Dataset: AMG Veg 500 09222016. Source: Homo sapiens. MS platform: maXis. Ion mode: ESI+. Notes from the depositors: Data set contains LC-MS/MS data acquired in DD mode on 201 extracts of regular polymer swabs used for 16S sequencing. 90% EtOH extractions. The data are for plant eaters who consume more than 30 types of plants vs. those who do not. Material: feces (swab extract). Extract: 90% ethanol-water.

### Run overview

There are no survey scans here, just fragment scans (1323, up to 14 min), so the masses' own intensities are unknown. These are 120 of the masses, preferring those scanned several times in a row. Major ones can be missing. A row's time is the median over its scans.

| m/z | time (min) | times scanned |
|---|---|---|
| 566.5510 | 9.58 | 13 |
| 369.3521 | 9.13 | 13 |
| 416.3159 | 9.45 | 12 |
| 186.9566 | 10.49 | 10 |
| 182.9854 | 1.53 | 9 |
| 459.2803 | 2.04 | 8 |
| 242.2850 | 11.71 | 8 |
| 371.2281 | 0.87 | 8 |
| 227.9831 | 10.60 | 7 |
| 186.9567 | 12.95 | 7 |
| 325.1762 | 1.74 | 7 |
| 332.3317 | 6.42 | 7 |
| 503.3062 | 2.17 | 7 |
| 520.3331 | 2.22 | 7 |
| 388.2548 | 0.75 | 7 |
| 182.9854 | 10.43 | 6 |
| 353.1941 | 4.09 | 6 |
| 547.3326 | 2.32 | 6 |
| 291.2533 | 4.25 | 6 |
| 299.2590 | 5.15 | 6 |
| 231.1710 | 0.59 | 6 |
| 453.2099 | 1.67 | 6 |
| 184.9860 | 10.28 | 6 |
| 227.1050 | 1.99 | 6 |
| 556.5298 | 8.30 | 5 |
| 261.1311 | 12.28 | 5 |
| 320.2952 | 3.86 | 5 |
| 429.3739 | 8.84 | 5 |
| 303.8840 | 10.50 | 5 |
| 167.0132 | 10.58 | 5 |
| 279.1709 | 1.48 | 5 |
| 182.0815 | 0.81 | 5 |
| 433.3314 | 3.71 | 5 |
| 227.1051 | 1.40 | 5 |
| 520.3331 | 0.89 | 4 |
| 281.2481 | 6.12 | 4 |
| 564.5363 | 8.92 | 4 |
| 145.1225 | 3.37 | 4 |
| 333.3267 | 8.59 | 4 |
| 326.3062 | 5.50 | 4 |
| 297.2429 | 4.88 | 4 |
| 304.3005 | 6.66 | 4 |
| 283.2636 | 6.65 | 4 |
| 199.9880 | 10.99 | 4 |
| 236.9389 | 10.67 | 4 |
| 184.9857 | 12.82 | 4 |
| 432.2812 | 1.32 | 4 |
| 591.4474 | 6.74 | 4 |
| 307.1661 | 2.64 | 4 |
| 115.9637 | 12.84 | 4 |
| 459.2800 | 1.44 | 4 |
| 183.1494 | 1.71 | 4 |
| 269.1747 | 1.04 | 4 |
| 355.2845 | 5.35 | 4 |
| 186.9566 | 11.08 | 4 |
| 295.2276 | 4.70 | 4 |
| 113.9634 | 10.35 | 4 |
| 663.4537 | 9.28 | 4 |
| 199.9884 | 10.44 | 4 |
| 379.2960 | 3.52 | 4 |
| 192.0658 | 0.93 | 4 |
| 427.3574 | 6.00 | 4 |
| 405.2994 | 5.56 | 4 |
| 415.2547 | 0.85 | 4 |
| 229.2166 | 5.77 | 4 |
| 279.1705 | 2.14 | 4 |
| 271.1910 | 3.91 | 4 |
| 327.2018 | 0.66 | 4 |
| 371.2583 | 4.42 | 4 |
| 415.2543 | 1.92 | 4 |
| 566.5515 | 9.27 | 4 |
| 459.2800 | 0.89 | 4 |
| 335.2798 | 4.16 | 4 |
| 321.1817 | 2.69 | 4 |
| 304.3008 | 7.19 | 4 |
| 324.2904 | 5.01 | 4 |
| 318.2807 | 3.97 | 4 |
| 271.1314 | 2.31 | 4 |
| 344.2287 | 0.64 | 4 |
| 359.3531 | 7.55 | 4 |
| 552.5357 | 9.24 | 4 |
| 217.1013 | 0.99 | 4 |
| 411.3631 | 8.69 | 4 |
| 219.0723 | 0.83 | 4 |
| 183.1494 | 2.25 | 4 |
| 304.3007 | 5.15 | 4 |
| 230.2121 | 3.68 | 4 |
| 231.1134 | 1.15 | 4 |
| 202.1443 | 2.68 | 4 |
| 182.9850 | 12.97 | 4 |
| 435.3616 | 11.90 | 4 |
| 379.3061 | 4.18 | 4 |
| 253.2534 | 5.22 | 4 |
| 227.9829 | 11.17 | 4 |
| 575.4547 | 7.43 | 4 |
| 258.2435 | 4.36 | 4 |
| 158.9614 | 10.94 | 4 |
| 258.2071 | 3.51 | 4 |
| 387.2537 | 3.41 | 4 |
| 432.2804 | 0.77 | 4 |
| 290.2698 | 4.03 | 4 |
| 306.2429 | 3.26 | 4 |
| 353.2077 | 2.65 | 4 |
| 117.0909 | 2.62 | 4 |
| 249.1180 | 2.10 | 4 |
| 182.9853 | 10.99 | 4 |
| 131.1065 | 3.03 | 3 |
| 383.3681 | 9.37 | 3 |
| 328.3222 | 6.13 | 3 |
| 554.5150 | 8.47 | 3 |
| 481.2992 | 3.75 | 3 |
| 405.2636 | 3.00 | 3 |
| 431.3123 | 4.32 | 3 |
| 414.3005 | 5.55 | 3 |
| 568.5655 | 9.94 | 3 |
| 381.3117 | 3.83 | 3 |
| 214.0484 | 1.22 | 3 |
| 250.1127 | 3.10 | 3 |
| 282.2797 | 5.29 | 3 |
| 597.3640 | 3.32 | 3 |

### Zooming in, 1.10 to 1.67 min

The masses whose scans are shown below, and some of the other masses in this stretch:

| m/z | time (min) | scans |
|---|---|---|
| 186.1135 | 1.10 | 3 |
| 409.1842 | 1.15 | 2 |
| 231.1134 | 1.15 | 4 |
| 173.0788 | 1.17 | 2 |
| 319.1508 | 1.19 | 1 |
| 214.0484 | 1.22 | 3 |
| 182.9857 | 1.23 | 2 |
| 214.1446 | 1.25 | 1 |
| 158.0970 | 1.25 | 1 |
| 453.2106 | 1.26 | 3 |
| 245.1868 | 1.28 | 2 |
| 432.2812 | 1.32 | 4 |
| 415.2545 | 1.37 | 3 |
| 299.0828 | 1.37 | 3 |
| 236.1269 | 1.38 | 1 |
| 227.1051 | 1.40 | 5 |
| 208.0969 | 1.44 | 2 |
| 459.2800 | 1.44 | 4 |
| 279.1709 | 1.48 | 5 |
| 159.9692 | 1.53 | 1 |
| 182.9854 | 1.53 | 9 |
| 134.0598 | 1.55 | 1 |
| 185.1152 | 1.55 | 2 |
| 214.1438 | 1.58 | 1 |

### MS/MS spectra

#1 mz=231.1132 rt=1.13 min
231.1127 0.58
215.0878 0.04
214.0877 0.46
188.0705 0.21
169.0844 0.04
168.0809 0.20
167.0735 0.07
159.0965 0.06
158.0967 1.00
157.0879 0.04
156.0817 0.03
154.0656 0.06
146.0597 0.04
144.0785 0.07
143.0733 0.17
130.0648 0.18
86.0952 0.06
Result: Neutral formula C13H14N2O2 ([M+H]+); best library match Tetrahydroharman-3-carboxylic acid, SMILES CC1NC(C(=O)O)Cc2c1[nH]c1ccccc21. Class: Alkaloids and derivatives / Harmala alkaloids.
Peak formulas, by exact mass:
  231.1127 = C13H15N2O2+ (precursor)
  188.0705 = C11H10NO2+ (C2H5N lost)
  168.0809 = C12H10N+ (CH5NO2 lost)
  158.0967 = C11H12N+ (C2H3NO2 lost)
  154.0656 = C11H8N+ (C2H7NO2 lost)
  146.0597 = C9H8NO+ (C4H7NO lost)
  143.0733 = C10H9N+•
  130.0648 = C9H8N+ indolylmethyl (quinolinium)

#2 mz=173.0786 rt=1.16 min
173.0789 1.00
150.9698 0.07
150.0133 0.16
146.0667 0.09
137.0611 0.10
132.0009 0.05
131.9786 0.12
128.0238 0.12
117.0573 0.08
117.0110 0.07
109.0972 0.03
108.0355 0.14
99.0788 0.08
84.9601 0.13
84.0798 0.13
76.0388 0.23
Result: Losses from the precursor: HCN to 146.0667, C2H2O3 to 99.0788.

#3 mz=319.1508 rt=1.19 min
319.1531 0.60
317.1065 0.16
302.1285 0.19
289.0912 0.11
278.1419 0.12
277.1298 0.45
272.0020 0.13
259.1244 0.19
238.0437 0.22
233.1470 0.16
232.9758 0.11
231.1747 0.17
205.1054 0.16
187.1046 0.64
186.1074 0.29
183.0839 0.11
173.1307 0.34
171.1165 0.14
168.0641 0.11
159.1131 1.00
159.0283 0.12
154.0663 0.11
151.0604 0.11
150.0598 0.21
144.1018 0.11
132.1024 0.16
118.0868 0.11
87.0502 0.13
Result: Small ions: 144.1018 C7H14NO2+, 132.1024 C6H14NO2+, 118.0868 C5H12NO2+.

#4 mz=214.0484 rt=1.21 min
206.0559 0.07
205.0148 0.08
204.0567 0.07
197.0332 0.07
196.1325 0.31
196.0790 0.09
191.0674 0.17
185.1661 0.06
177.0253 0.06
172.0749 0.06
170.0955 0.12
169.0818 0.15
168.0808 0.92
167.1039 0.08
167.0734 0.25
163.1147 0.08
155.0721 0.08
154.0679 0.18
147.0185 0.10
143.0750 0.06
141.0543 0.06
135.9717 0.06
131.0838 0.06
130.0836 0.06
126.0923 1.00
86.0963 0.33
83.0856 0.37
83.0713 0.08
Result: Small ions: 141.0543 C7H9O3+.

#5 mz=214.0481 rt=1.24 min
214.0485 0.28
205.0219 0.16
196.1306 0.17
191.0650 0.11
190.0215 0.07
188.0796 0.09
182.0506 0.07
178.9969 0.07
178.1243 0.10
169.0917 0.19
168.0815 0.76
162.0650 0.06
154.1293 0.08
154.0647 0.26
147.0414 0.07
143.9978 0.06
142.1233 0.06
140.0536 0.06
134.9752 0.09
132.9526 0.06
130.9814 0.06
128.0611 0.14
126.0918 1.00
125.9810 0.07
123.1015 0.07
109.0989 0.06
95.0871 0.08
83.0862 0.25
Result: Not annotated.

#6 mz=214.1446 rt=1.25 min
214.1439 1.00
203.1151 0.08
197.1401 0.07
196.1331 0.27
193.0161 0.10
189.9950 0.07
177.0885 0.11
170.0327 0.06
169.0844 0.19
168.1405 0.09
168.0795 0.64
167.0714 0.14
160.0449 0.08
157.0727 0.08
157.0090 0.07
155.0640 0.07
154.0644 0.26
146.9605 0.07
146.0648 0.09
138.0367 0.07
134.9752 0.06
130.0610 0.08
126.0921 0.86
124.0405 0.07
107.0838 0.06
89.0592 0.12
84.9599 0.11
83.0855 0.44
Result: C11H20NO3+; most likely C11H19NO3 as [M+H]+. No structure assigned.

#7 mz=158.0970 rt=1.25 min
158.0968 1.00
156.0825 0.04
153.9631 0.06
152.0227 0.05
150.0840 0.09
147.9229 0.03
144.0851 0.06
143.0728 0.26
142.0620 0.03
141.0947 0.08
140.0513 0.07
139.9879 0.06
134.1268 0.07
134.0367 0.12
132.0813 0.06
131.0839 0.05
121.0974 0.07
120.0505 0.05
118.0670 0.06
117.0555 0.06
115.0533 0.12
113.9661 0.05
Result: Composition C11H12N+; not identified further. Possibly formed in the source.

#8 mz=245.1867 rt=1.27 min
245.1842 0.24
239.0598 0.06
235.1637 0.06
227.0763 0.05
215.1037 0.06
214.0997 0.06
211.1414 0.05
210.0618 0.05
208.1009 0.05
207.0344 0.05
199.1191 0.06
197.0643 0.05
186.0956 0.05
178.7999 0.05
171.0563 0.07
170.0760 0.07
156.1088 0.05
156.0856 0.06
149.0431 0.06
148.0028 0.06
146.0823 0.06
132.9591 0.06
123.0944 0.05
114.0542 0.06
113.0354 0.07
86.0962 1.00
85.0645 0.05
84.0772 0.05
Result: Tentatively Leucylleucine, CC(C)CC(N)C(=O)NC(CC(C)C)C(=O)O or a related isomer (C12H24N2O3, [M+H]+). Confidence 0.56. Class: Carboxylic acids and derivatives.
Ranked candidates for C12H24N2O3 [M+H]+:
  Leucylleucine, CC(C)CC(N)C(=O)NC(CC(C)C)C(=O)O: 26%
  H-Leu-Ile-OH, CCC(C)C(NC(=O)C(N)CC(C)C)C(=O)O: 5%
  2-[[(2S)-2-amino-4-methylpentanoyl]amino]hexanoic acid, CCCCC(NC(=O)C(N)CC(C)C)C(=O)O: 4%
  other: 65%
Peak formulas, by exact mass:
  245.1842 = C12H25N2O3+ (precursor)
  114.0542 = C5H8NO2+ (C7H17NO lost)
  113.0354 = C4H5N2O2+
  86.0962 = C5H12N+ (C7H13NO3 lost)
  85.0645 = C5H9O+ (C7H16N2O2 lost)

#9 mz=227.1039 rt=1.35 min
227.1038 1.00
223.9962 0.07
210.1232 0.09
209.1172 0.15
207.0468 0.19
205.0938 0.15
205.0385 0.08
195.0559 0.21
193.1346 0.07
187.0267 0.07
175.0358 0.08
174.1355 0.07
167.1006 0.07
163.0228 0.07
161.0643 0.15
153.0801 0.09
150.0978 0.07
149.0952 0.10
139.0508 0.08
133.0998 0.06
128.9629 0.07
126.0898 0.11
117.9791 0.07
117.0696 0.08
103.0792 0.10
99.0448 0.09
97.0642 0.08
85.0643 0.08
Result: Small ions: 117.0696 C9H9+.

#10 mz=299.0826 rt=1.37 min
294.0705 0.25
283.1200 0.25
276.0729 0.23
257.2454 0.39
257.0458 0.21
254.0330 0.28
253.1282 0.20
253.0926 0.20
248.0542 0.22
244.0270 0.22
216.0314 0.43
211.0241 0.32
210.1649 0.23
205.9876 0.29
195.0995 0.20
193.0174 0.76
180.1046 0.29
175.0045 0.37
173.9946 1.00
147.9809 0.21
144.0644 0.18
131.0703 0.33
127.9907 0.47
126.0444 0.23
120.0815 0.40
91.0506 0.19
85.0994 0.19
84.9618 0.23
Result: No annotation.

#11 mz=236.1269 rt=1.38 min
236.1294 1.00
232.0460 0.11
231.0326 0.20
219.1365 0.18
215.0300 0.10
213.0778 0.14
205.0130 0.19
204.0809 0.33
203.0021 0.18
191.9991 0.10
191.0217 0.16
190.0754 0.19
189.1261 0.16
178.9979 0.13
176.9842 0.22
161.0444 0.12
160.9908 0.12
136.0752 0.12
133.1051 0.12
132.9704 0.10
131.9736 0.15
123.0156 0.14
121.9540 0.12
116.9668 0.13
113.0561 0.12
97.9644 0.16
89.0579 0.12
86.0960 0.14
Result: Small ions: 86.0960 C5H12N+. Possible markers: 86.0960 (leucine or isoleucine immonium).

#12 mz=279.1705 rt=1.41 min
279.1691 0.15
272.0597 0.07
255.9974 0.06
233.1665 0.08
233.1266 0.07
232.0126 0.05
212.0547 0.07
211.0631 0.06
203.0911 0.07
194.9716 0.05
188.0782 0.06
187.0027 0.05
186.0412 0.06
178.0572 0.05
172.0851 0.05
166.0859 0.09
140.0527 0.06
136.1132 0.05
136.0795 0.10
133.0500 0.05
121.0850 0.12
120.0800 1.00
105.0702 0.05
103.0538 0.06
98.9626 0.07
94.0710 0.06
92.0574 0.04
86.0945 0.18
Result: C15H23N2O3+; most likely C15H22N2O3 as [M+H]+. No structure assigned. Confidence 0.91. Class: Carboxylic acids and derivatives.
Ranked candidates for C15H22N2O3 [M+H]+:
  H-Phe-Leu-OH, CC(C)CC(NC(=O)C(N)Cc1ccccc1)C(=O)O: 23%
  Phenylalanylisoleucine, CCC(C)C(NC(=O)C(N)Cc1ccccc1)C(=O)O: 4%
  other: 73%
Peak formulas, by exact mass:
  279.1691 = C15H23N2O3+ (precursor)
  166.0859 = C9H12NO2+ (C6H11NO lost)
  120.0800 = C8H10N+ (C7H13NO3 lost)
  105.0702 = C8H9+ (C7H14N2O3 lost)
  103.0538 = C8H7+ (C7H16N2O3 lost)

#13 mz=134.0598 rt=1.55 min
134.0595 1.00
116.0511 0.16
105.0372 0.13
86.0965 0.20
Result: Best ion formula, uncertain: C8H8NO+.

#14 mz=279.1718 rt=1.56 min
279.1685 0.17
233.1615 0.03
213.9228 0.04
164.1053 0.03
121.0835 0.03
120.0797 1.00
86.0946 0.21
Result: C15H23N2O3+; most likely C15H22N2O3 as [M+H]+. No structure assigned. Confidence 0.81. Class: Carboxylic acids and derivatives. This scan alone may not settle the call.
Ranked candidates for C15H22N2O3 [M+H]+:
  H-Phe-Leu-OH, CC(C)CC(NC(=O)C(N)Cc1ccccc1)C(=O)O: 18%
  Phenylalanylisoleucine, CCC(C)C(NC(=O)C(N)Cc1ccccc1)C(=O)O: 3%
  other: 79%
Peak formulas, by exact mass:
  279.1685 = C15H23N2O3+ (precursor)
  120.0797 = C8H10N+ (C7H13NO3 lost)

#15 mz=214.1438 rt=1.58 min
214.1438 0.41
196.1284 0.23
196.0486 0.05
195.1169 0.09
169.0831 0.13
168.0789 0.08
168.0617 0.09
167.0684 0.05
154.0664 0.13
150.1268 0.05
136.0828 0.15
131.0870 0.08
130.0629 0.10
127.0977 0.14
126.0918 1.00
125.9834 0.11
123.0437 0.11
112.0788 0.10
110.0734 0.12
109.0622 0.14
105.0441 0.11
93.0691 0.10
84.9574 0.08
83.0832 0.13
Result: Composition C11H20NO3+; not identified further.

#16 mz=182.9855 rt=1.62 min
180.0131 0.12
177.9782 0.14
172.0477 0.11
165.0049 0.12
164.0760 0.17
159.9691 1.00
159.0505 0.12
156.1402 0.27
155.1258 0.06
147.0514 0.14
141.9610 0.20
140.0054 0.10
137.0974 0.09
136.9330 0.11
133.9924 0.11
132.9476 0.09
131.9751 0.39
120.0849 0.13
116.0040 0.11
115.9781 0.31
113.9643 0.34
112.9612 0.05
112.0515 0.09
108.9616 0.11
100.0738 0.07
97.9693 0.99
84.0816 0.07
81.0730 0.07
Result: Likely inorganic or metal-containing ion. Confidence 0.80.

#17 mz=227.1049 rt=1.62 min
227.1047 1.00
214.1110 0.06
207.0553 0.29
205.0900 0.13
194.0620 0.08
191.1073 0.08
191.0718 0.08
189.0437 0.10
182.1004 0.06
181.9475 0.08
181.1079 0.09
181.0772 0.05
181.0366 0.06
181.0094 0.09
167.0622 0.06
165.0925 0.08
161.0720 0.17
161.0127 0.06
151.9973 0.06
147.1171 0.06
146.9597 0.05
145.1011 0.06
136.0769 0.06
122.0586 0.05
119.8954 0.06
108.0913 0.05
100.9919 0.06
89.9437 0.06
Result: Small ions: 147.1171 C11H15+, 145.1011 C11H13+.

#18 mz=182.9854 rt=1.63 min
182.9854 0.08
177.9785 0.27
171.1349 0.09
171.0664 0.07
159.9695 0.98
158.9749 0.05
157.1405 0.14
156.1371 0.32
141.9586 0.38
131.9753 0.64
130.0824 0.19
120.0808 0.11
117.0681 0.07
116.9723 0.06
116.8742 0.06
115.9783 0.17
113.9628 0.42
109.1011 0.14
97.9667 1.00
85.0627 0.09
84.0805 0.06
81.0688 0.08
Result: Likely inorganic or metal-containing ion. Confidence 0.80.

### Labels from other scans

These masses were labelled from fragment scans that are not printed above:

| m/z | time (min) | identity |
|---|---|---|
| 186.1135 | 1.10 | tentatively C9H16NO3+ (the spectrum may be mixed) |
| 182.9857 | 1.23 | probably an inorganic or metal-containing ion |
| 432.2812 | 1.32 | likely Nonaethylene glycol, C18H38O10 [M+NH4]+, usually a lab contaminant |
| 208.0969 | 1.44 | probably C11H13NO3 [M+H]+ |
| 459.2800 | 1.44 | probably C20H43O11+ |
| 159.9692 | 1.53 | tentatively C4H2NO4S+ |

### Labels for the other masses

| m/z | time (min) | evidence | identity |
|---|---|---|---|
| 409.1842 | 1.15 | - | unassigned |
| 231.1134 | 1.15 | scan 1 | putatively Tetrahydroharman-3-carboxylic acid, C13H14N2O2 [M+H]+ |
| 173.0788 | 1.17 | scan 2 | unassigned |
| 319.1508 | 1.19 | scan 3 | unassigned |
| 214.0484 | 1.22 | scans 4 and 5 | unassigned |
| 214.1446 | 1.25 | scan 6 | probably C11H19NO3 [M+H]+ |
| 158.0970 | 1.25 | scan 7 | probably C11H12N+ |
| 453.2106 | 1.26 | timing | probably [M+K]+ of the molecule that gives 432.2812 (likely Nonaethylene glycol), usually a lab contaminant |
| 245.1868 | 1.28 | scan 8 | tentatively Leucylleucine or an isomer, C12H24N2O3 [M+H]+ |
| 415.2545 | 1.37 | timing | probably [M+H]+ of the molecule that gives 432.2812 (likely Nonaethylene glycol), usually a lab contaminant |
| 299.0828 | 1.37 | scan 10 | unassigned |
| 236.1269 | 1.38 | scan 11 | unassigned |
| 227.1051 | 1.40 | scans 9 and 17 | unassigned |
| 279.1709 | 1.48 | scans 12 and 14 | probably C15H22N2O3 [M+H]+ |
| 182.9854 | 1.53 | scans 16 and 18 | probably an inorganic or metal-containing ion |
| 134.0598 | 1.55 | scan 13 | tentatively C8H8NO+ |
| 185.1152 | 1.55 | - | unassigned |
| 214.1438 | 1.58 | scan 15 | probably C11H20NO3+ |

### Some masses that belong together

- At 1.32 min, 3 masses probably come from one molecule, likely Nonaethylene glycol (C18H38O10), usually a lab contaminant: 432.2812 [M+NH4]+, 415.2545 [M+H]+ and 453.2106 [M+K]+.